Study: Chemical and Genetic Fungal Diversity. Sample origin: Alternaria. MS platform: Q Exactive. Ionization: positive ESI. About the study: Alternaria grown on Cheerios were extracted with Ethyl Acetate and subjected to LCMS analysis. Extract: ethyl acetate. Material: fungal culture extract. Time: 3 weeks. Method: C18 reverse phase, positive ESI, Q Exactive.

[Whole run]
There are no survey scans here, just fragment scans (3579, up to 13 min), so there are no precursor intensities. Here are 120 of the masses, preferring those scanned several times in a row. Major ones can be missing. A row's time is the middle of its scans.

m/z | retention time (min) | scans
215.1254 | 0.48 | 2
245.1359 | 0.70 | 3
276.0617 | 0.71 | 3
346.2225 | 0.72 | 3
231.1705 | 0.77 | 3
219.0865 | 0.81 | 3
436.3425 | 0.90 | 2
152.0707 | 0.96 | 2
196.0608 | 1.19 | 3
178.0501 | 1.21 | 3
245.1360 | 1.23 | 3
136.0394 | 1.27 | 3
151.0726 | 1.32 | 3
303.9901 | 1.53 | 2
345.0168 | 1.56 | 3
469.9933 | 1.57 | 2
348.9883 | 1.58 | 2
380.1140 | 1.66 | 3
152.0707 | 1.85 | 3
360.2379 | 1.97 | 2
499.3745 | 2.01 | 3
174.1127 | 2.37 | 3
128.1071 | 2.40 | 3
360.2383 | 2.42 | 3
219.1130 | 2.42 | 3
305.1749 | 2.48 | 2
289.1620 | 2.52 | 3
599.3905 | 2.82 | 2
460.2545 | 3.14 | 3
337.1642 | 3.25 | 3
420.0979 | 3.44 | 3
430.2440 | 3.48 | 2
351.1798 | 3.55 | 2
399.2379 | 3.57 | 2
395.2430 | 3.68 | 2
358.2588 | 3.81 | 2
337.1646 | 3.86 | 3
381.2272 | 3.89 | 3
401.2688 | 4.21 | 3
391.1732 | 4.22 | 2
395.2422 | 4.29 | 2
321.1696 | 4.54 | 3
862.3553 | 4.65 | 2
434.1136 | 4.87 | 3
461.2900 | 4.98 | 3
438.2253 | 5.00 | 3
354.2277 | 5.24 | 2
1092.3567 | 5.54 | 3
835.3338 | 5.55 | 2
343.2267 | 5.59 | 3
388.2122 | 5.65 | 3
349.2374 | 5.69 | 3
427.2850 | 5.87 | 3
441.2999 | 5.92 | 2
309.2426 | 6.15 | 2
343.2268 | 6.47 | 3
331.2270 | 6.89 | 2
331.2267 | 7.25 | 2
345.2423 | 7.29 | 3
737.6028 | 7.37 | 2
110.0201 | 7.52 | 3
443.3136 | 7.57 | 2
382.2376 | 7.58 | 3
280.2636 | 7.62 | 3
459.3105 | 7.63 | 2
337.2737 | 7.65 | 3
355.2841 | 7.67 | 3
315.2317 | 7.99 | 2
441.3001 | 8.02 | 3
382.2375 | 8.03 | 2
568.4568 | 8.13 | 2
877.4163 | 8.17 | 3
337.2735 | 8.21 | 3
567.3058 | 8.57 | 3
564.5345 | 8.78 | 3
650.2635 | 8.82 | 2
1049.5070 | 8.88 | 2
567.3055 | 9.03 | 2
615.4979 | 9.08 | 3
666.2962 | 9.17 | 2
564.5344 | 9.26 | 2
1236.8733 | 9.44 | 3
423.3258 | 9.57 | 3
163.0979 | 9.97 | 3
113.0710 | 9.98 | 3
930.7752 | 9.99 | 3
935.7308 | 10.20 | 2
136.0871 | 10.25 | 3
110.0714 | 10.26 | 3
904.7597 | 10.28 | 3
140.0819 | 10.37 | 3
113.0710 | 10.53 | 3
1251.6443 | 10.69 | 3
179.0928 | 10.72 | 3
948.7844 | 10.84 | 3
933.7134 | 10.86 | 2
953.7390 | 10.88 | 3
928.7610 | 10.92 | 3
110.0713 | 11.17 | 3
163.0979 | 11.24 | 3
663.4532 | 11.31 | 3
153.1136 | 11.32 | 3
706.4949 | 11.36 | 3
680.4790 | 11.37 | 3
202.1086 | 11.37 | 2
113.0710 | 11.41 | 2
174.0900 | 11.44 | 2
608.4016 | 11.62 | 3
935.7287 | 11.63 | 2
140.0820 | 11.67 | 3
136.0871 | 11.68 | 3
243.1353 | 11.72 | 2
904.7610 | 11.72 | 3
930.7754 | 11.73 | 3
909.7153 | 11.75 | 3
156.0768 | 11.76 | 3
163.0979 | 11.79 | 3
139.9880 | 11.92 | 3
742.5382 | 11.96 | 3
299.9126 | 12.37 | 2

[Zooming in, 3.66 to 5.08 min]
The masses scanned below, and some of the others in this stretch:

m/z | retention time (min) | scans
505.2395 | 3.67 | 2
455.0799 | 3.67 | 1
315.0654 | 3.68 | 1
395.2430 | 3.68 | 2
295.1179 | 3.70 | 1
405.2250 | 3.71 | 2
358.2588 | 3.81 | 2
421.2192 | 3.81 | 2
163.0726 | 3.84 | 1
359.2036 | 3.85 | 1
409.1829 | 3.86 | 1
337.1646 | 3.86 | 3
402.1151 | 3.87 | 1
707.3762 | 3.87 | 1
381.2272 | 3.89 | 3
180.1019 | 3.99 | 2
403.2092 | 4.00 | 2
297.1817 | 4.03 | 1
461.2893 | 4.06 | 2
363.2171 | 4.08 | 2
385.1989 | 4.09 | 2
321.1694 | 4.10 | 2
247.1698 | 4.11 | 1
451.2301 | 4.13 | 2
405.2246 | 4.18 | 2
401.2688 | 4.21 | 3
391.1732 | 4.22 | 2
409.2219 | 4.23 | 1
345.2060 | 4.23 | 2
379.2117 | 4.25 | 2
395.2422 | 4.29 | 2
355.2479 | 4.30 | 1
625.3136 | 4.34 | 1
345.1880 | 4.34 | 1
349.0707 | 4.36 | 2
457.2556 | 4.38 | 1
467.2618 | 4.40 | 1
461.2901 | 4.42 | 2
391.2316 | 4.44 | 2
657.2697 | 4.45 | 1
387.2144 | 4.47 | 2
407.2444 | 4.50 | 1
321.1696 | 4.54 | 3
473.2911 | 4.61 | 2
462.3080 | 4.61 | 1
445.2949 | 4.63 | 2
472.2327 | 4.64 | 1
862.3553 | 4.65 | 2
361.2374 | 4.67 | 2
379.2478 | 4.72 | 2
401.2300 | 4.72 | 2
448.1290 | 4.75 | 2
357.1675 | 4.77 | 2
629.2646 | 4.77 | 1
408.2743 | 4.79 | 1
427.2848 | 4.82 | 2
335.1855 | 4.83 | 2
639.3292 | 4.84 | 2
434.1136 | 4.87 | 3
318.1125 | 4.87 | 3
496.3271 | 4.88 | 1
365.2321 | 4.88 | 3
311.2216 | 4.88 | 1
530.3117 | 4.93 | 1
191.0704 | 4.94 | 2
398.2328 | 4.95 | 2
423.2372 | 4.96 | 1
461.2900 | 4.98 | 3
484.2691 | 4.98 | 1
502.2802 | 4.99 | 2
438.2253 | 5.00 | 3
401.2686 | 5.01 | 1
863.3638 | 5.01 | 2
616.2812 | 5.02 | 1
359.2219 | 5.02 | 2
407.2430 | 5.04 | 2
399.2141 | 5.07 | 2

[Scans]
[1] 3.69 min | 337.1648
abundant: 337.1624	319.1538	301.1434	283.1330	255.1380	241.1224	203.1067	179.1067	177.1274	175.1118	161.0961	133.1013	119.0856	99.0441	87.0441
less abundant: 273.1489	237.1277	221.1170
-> Ion formula C18H25O6+; adduct and structure open. Confidence 0.99.
Fragment ions: m/z 337.1624 precursor | m/z 319.1538 C18H23O5+ (loss of H2O) | m/z 301.1434 C18H21O4+ (loss of 2 H2O) | m/z 283.1330 C18H19O3+ (loss of 3 H2O) | m/z 273.1489 C17H21O3+ (loss of CH2O2 + H2O) | m/z 255.1380 C17H19O2+ | m/z 241.1224 C16H17O2+ | m/z 237.1277 C17H17O+ | m/z 221.1170 C13H17O3+ | m/z 203.1067 C13H15O2+ | m/z 179.1067 C11H15O2+ | m/z 177.1274 C12H17O+ | m/z 175.1118 C12H15O+ | m/z 161.0961 C11H13O+ | m/z 133.1013 C10H13+ | m/z 119.0856 C9H11+ | m/z 99.0441 C5H7O2+ | m/z 87.0441 C4H7O2+

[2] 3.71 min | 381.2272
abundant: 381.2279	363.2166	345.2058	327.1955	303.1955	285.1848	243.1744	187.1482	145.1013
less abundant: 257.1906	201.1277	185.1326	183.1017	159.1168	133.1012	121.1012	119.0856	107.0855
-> Ion formula C21H33O6+; adduct and structure open. Confidence 0.96.
Fragment ions: m/z 381.2279 precursor | m/z 363.2166 C21H31O5+ (loss of H2O) | m/z 345.2058 C21H29O4+ (loss of 2 H2O) | m/z 327.1955 C21H27O3+ (loss of 3 H2O) | m/z 303.1955 C19H27O3+ (loss of C2H6O3) | m/z 285.1848 C19H25O2+ | m/z 257.1906 C18H25O+ | m/z 243.1744 C17H23O+ | m/z 201.1277 C14H17O+ | m/z 187.1482 C14H19+ | m/z 185.1326 C14H17+ | m/z 183.1017 C10H15O3+ | m/z 159.1168 C12H15+ | m/z 145.1013 C11H13+ | m/z 133.1012 C10H13+ | m/z 121.1012 C9H13+ | m/z 119.0856 C9H11+ | m/z 107.0855 C8H11+

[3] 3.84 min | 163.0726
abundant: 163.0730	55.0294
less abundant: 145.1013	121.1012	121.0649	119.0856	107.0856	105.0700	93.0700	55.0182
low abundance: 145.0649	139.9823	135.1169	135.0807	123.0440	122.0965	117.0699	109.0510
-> Fragments with one fitting formula: 121.0649 C8H9O+, 109.0510 C4H5N4+, 107.0856 C8H11+, 93.0700 C7H9+, 55.0294 C2H3N2+, 55.0182 C3H3O+. Formula: undetermined. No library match.

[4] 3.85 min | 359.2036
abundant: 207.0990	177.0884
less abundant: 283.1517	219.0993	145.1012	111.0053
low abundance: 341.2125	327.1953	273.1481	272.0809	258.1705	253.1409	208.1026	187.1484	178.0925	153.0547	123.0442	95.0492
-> Ion formula C14H27N6O5+; adduct and structure open. Confidence 0.97. Class: Organonitrogen compounds.
Fragment ions: m/z 283.1517 C11H19N6O3+ (loss of C3H8O2) | m/z 177.0884 C7H9N6+

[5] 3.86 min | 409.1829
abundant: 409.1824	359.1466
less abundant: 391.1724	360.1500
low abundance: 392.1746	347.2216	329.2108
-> C19H30NaO8+; most likely C19H30O8 as [M+Na]+. No structure assigned. A better scan would help confirm this. Confidence 0.73.
Fragment ions: m/z 409.1824 precursor | m/z 391.1724 C19H28NaO7+ (loss of H2O)

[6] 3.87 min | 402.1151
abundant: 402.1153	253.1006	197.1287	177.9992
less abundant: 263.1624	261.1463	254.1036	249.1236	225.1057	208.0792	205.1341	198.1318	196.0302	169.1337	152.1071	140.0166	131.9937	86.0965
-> Tentative formulas, best first: C16H24N3O5S2+, score 0.68. The first would be C16H23N3O5S2 as [M+H]+. If C16H24N3O5S2+: peaks explained: 253.1006 C12H17N2O2S+, 249.1236 C13H17N2O3+, 225.1057 C11H17N2OS+, 208.0792 C11H14NOS+, 205.1341 C12H17N2O+, 197.1287 C10H17N2O2+, 177.9992 C5H8NO2S2+, 169.1337 C9H17N2O+, 152.1071 C9H14NO+, 140.0166 C6H6NOS+, 86.0965 C5H12N+. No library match.

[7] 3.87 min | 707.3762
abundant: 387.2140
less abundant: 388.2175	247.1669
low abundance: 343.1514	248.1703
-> Tentative formulas, best first: C39H56NaO10+, score 0.54. The first would be C39H56O10 as [M+Na]+. If C39H56NaO10+: fragment formulas: 387.2140 C21H32NaO5+, 247.1669 C14H24NaO2+. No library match.

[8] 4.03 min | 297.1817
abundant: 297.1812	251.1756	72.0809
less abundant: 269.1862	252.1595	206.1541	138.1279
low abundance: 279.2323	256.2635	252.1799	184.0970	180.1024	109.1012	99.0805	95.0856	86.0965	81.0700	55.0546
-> Ion formula C15H25N2O4+; adduct and structure open. Confidence 0.99.
Fragment ions: m/z 297.1812 precursor | m/z 269.1862 C14H25N2O3+ (loss of CO) | m/z 252.1595 C14H22NO3+ (loss of CH3NO) | m/z 251.1756 C14H23N2O2+ (loss of CH2O2) | m/z 206.1541 C13H20NO+ (loss of C2H5NO3) | m/z 184.0970 C9H14NO3+ | m/z 180.1024 C10H14NO2+ | m/z 138.1279 C9H16N+ | m/z 109.1012 C8H13+ | m/z 99.0805 C6H11O+ | m/z 95.0856 C7H11+ | m/z 86.0965 C5H12N+ | m/z 81.0700 C6H9+ | m/z 72.0809 C4H10N+ | m/z 55.0546 C4H7+

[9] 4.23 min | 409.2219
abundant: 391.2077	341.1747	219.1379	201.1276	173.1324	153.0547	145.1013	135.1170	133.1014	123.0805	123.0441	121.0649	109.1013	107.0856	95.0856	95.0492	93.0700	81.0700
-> C22H33O7+; most likely C22H32O7 as [M+H]+. No structure assigned. Confidence 0.96.
Fragment ions: m/z 341.1747 C21H25O4+ | m/z 219.1379 C14H19O2+ | m/z 201.1276 C14H17O+ | m/z 173.1324 C13H17+ | m/z 153.0547 C8H9O3+ | m/z 145.1013 C11H13+ | m/z 135.1170 C10H15+ | m/z 133.1014 C10H13+ | m/z 123.0805 C8H11O+ | m/z 123.0441 C7H7O2+ | m/z 121.0649 C8H9O+ | m/z 109.1013 C8H13+ | m/z 107.0856 C8H11+ | m/z 95.0856 C7H11+ | m/z 95.0492 C6H7O+ | m/z 93.0700 C7H9+ | m/z 81.0700 C6H9+

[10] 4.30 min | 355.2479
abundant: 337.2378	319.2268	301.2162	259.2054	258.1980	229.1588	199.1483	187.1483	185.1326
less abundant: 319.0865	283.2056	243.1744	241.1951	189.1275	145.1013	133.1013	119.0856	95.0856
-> C20H35O5+; most likely C20H34O5 as [M+H]+. No structure assigned. Confidence 0.95. Class: Prenol lipids.
Fragment ions: m/z 337.2378 C20H33O4+ (loss of H2O) | m/z 319.2268 C20H31O3+ (loss of 2 H2O) | m/z 301.2162 C20H29O2+ (loss of 3 H2O) | m/z 283.2056 C20H27O+ | m/z 259.2054 C18H27O+ | m/z 258.1980 C18H26O+• | m/z 243.1744 C17H23O+ | m/z 241.1951 C18H25+ | m/z 189.1275 C13H17O+ | m/z 187.1483 C14H19+ | m/z 185.1326 C14H17+ | m/z 145.1013 C11H13+ | m/z 133.1013 C10H13+ | m/z 119.0856 C9H11+ | m/z 95.0856 C7H11+

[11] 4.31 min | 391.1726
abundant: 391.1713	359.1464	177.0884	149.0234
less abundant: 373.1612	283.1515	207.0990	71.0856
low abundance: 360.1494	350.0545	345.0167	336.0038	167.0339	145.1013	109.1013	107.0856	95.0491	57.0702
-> C19H28NaO7+; most likely C19H28O7 as [M+Na]+. No structure assigned. Confidence 0.91.
Fragment ions: m/z 391.1713 precursor | m/z 373.1612 C19H26NaO6+ (loss of H2O) | m/z 359.1464 C18H24NaO6+ (loss of CH4O) | m/z 283.1515 C13H24NaO5+ | m/z 207.0990 C10H16NaO3+ | m/z 177.0884 C9H14NaO2+ | m/z 167.0339 C8H7O4+ | m/z 149.0234 C8H5O3+ | m/z 109.1013 C8H13+ | m/z 107.0856 C8H11+ | m/z 71.0856 C5H11+ | m/z 57.0702 C4H9+

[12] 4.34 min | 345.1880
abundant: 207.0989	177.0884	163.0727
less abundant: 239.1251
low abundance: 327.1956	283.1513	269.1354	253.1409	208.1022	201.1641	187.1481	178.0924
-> Ion formula C13H25N6O5+; adduct and structure open. Another ion of the same compound would help confirm this. Confidence 0.91.
Fragment ions: m/z 269.1354 C10H17N6O3+ (loss of C3H8O2) | m/z 239.1251 C9H15N6O2+ | m/z 177.0884 C7H9N6+ | m/z 163.0727 C6H7N6+

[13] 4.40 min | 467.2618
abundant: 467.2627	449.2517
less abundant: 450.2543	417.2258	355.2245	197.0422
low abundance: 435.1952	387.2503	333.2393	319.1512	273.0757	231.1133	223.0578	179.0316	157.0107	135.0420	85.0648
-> C23H40NaO8+; most likely C23H40O8 as [M+Na]+. No structure assigned. Confidence 0.90.
Fragment ions: m/z 467.2627 precursor | m/z 449.2517 C23H38NaO7+ (loss of H2O) | m/z 387.2503 C22H36NaO4+ (loss of CH4O4) | m/z 197.0422 C7H10NaO5+ | m/z 157.0107 C4H6NaO5+

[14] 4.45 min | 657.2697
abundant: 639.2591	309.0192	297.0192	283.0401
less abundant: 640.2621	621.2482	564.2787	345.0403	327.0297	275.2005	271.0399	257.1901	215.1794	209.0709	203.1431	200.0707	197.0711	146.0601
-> Best formula C35H40F3N2O5P as [M+H]+; not identified further.
Fragment ions: m/z 639.2591 C35H39F3N2O4P+ (loss of H2O) | m/z 621.2482 C35H37F3N2O3P+ (loss of 2 H2O) | m/z 275.2005 C18H27O2+ | m/z 257.1901 C18H25O+ | m/z 215.1794 C16H23+ | m/z 203.1431 C14H19O+ | m/z 200.0707 C12H10NO2+ | m/z 146.0601 C9H8NO+

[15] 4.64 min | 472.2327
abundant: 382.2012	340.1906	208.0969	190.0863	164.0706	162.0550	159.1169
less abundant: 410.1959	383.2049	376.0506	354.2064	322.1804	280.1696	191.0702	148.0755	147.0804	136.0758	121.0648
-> Ion formula C26H34NO7+; adduct and structure open. Confidence 0.93.
Fragment ions: m/z 410.1959 C24H28NO5+ (loss of C2H6O2) | m/z 382.2012 C23H28NO4+ (loss of C3H6O3) | m/z 354.2064 C22H28NO3+ | m/z 340.1906 C21H26NO3+ | m/z 322.1804 C21H24NO2+ | m/z 280.1696 C19H22NO+ | m/z 208.0969 C11H14NO3+ | m/z 191.0702 C11H11O3+ | m/z 190.0863 C11H12NO2+ | m/z 164.0706 C9H10NO2+ | m/z 162.0550 C9H8NO2+ | m/z 159.1169 C12H15+ | m/z 148.0755 C9H10NO+ | m/z 147.0804 C10H11O+ | m/z 136.0758 C8H10NO+ | m/z 121.0648 C8H9O+

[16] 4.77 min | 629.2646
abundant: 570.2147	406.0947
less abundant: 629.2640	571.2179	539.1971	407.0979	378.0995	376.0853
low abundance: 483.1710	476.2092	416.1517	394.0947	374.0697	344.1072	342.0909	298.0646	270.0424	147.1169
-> Tentative formulas, best first: C39H37N2O6+, score 0.11. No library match.

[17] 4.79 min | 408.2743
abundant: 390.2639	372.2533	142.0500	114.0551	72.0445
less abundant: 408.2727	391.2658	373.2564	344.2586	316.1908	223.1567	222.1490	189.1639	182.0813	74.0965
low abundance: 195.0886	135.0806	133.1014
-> Ion formula C23H38NO5+; adduct and structure open. Confidence 0.97.
Fragment ions: m/z 408.2727 precursor | m/z 390.2639 C23H36NO4+ (loss of H2O) | m/z 372.2533 C23H34NO3+ (loss of 2 H2O) | m/z 344.2586 C22H34NO2+ (loss of CH2O2 + H2O) | m/z 223.1567 C13H21NO2+• | m/z 222.1490 C13H20NO2+ | m/z 189.1639 C14H21+ | m/z 182.0813 C9H12NO3+ | m/z 142.0500 C6H8NO3+ | m/z 135.0806 C9H11O+ | m/z 114.0551 C5H8NO2+ | m/z 74.0965 C4H12N+ | m/z 72.0445 C3H6NO+

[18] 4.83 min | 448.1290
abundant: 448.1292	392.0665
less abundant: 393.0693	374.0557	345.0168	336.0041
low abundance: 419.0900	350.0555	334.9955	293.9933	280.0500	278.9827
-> Likely metal adduct ion. Confidence 0.50.

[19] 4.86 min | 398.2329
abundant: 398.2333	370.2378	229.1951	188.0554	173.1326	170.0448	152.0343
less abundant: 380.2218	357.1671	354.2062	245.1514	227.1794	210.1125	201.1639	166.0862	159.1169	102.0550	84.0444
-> C24H32NO4+; most likely C24H31NO4 as [M+H]+. No structure assigned. Confidence 0.92. Class: Pyrrolines.
Fragment ions: m/z 398.2333 precursor | m/z 380.2218 C24H30NO3+ (loss of H2O) | m/z 370.2378 C23H32NO3+ (loss of CO) | m/z 354.2062 C22H28NO3+ (loss of C2H4O) | m/z 229.1951 C17H25+ | m/z 227.1794 C17H23+ | m/z 210.1125 C11H16NO3+ | m/z 201.1639 C15H21+ | m/z 173.1326 C13H17+ | m/z 170.0448 C7H8NO4+ | m/z 166.0862 C9H12NO2+ | m/z 159.1169 C12H15+ | m/z 152.0343 C7H6NO3+ | m/z 102.0550 C4H8NO2+ | m/z 84.0444 C4H6NO+
Structure candidates for C24H31NO4 [M+H]+, most likely first: Altercrasin E, CC=CC1C=C2C=CC3CC(C)CCC3C2(C)C(=O)C12C(=O)NC(C(C)O)C2=O: 15% | CC=CC=CC1C=CC2CC(C)C=CC2C1(C)C(O)=C1C(=O)NC(C(C)O)C1=O (in silico): 10% | something else: 75%

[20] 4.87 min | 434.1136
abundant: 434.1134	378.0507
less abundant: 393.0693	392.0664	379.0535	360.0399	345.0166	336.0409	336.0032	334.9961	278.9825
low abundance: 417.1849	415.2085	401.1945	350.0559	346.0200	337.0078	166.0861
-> Precursor loses C3H6 to 392.0664, C4H8 to 378.0507. Tentative formulas, best first: C17H26NO8P2+, score 0.39. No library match.

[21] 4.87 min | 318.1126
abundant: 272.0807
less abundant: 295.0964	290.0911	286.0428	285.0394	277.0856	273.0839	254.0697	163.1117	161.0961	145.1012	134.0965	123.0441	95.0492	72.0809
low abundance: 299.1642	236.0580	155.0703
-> Fragments with one fitting formula: 163.1117 C11H15O+, 134.0965 C9H12N+, 123.0441 C7H7O2+, 95.0492 C6H7O+, 72.0809 C4H10N+. Formula: undetermined. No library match.

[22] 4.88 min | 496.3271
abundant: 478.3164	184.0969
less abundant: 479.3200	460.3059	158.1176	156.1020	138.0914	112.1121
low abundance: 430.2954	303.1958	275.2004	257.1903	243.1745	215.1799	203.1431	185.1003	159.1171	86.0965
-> C27H46NO7+; most likely C27H45NO7 as [M+H]+. No structure assigned. Confidence 0.84.
Fragment ions: m/z 478.3164 C27H44NO6+ (loss of H2O) | m/z 460.3059 C27H42NO5+ (loss of 2 H2O) | m/z 203.1431 C14H19O+ | m/z 184.0969 C9H14NO3+ | m/z 158.1176 C8H16NO2+ | m/z 156.1020 C8H14NO2+ | m/z 138.0914 C8H12NO+ | m/z 112.1121 C7H14N+

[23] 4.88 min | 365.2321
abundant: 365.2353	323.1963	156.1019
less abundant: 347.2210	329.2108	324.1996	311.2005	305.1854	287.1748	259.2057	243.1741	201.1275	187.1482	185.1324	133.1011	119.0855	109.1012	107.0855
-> C21H33O5+; most likely C21H32O5 as [M+H]+. No structure assigned. Confidence 0.73.
Fragment ions: m/z 365.2353 precursor | m/z 347.2210 C21H31O4+ (loss of H2O) | m/z 329.2108 C21H29O3+ (loss of 2 H2O) | m/z 311.2005 C21H27O2+ (loss of 3 H2O) | m/z 259.2057 C18H27O+ | m/z 243.1741 C17H23O+ | m/z 201.1275 C14H17O+ | m/z 187.1482 C14H19+ | m/z 185.1324 C14H17+ | m/z 133.1011 C10H13+ | m/z 119.0855 C9H11+ | m/z 109.1012 C8H13+ | m/z 107.0855 C8H11+

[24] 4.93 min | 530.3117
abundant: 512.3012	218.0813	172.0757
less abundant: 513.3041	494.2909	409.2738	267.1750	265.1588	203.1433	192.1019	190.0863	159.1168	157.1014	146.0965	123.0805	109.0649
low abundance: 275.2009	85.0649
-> C30H44NO7+; most likely C30H43NO7 as [M+H]+. No structure assigned. Confidence 0.72.
Fragment ions: m/z 512.3012 C30H42NO6+ (loss of H2O) | m/z 494.2909 C30H40NO5+ (loss of 2 H2O) | m/z 409.2738 C27H37O3+ | m/z 275.2009 C18H27O2+ | m/z 267.1750 C19H23O+ | m/z 265.1588 C19H21O+ | m/z 218.0813 C12H12NO3+ | m/z 203.1433 C14H19O+ | m/z 192.1019 C11H14NO2+ | m/z 190.0863 C11H12NO2+ | m/z 172.0757 C11H10NO+ | m/z 159.1168 C12H15+ | m/z 157.1014 C12H13+ | m/z 146.0965 C10H12N+ | m/z 123.0805 C8H11O+ | m/z 109.0649 C7H9O+ | m/z 85.0649 C5H9O+

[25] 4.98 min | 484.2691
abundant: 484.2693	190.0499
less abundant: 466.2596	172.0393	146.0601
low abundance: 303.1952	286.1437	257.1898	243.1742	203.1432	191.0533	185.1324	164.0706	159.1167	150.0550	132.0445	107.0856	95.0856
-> Ion formula C28H38NO6+; adduct and structure open. Confidence 0.98.
Fragment ions: m/z 484.2693 precursor | m/z 466.2596 C28H36NO5+ (loss of H2O) | m/z 303.1952 C19H27O3+ | m/z 286.1437 C17H20NO3+ | m/z 257.1898 C18H25O+ | m/z 243.1742 C17H23O+ | m/z 203.1432 C14H19O+ | m/z 190.0499 C10H8NO3+ | m/z 185.1324 C14H17+ | m/z 172.0393 C10H6NO2+ | m/z 164.0706 C9H10NO2+ | m/z 159.1167 C12H15+ | m/z 150.0550 C8H8NO2+ | m/z 146.0601 C9H8NO+ | m/z 132.0445 C8H6NO+ | m/z 107.0856 C8H11+ | m/z 95.0856 C7H11+

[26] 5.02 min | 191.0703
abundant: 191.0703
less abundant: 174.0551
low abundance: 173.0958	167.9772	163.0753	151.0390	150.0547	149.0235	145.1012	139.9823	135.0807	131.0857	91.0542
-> Reads as calcium adduct ion (CaC5H15N2O3+). A better scan would help confirm this. Confidence 0.73.

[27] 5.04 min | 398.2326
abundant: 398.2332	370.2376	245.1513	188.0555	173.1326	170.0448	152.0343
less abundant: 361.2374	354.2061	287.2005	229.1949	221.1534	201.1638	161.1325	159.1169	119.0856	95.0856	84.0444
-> C24H32NO4+; most likely C24H31NO4 as [M+H]+. No structure assigned. Confidence 0.75.
Fragment ions: m/z 398.2332 precursor | m/z 370.2376 C23H32NO3+ (loss of CO) | m/z 354.2061 C22H28NO3+ (loss of C2H4O) | m/z 287.2005 C19H27O2+ | m/z 229.1949 C17H25+ | m/z 221.1534 C14H21O2+ | m/z 201.1638 C15H21+ | m/z 173.1326 C13H17+ | m/z 170.0448 C7H8NO4+ | m/z 161.1325 C12H17+ | m/z 159.1169 C12H15+ | m/z 152.0343 C7H6NO3+ | m/z 119.0856 C9H11+ | m/z 95.0856 C7H11+ | m/z 84.0444 C4H6NO+

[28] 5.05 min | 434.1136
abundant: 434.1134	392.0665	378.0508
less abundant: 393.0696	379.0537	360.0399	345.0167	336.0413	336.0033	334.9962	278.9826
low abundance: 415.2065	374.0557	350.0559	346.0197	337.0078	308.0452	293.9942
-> Precursor loses C3H6 to 392.0665, C4H8 to 378.0508. Formula: undetermined. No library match.

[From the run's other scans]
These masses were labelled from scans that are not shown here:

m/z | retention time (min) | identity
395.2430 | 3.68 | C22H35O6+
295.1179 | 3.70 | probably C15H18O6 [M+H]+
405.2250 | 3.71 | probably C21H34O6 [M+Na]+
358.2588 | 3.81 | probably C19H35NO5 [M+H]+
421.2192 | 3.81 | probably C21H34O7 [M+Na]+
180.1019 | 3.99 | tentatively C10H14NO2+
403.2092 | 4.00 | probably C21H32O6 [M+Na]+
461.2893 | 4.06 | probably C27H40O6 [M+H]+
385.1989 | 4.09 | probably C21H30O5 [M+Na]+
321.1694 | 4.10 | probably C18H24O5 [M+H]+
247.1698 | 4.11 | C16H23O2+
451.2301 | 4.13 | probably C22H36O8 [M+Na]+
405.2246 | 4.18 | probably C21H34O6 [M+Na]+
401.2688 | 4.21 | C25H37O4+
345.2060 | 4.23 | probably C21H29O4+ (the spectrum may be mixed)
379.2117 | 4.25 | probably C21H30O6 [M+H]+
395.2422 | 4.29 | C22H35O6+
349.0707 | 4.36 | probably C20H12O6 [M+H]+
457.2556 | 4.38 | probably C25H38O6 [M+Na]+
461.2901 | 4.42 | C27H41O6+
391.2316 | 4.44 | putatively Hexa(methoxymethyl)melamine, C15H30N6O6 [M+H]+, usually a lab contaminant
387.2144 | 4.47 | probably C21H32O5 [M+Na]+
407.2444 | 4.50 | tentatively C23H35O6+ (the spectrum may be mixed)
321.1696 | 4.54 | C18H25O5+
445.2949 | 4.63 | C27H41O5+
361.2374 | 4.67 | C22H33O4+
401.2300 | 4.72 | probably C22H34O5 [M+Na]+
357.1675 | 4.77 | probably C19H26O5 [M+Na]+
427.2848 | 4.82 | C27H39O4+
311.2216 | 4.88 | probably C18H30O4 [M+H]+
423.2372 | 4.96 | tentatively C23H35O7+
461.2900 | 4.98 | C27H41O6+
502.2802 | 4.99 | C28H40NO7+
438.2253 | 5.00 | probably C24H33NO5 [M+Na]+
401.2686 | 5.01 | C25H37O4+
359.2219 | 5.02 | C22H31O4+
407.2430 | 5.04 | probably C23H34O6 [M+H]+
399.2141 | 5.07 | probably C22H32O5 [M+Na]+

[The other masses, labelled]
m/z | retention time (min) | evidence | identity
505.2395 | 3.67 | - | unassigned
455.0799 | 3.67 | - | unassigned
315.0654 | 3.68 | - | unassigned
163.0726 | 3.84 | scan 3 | unassigned
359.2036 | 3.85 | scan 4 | C14H27N6O5+
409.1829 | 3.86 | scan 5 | probably C19H30O8 [M+Na]+
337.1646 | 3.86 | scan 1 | C18H25O6+
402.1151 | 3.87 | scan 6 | unassigned
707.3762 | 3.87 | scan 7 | unassigned
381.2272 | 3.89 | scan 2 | C21H33O6+
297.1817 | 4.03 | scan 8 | C15H25N2O4+
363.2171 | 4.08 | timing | probably [M+H]+ of the molecule that gives 385.1989 (C21H30O5)
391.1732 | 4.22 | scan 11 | probably C19H28O7 [M+Na]+
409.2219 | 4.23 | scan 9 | probably C22H32O7 [M+H]+
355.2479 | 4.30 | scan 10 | probably C20H34O5 [M+H]+
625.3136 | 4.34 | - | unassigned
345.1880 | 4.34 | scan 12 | probably C13H25N6O5+
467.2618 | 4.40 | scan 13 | probably C23H40O8 [M+Na]+
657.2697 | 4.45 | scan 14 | probably C35H40F3N2O5P [M+H]+
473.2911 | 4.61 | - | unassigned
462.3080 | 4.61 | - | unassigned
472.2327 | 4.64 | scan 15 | C26H34NO7+
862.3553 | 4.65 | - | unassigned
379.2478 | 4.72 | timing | probably [M+H]+ of the molecule that gives 401.2300 (C22H34O5)
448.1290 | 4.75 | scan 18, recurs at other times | probably a metal adduct ion (perhaps background, or a peak's tail)
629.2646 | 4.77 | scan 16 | unassigned
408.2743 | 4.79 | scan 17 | C23H38NO5+
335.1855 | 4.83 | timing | probably [M+H]+ of the molecule that gives 357.1675 (C19H26O5)
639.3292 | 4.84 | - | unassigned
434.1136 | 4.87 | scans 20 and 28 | unassigned
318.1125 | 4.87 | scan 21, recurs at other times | unassigned (perhaps background, or a peak's tail)
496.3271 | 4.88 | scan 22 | probably C27H45NO7 [M+H]+
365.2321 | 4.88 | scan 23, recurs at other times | probably C21H32O5 [M+H]+ (perhaps background, or a peak's tail)
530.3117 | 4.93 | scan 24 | probably C30H43NO7 [M+H]+
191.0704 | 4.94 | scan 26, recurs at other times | probably a calcium adduct ion (perhaps background, or a peak's tail)
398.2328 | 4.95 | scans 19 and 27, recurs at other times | probably C24H31NO4 [M+H]+ (perhaps background, or a peak's tail)
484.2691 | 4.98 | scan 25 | C28H38NO6+
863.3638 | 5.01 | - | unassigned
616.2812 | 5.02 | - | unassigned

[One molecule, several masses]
- At 4.09 min, 2 masses probably come from one molecule, C21H30O5: 385.1989 [M+Na]+ and 363.2171 [M+H]+.
- At 4.72 min, 2 masses probably come from one molecule, C22H34O5: 401.2300 [M+Na]+ and 379.2478 [M+H]+.
- At 4.77 min, 2 masses probably come from one molecule, C19H26O5: 357.1675 [M+Na]+ and 335.1855 [M+H]+.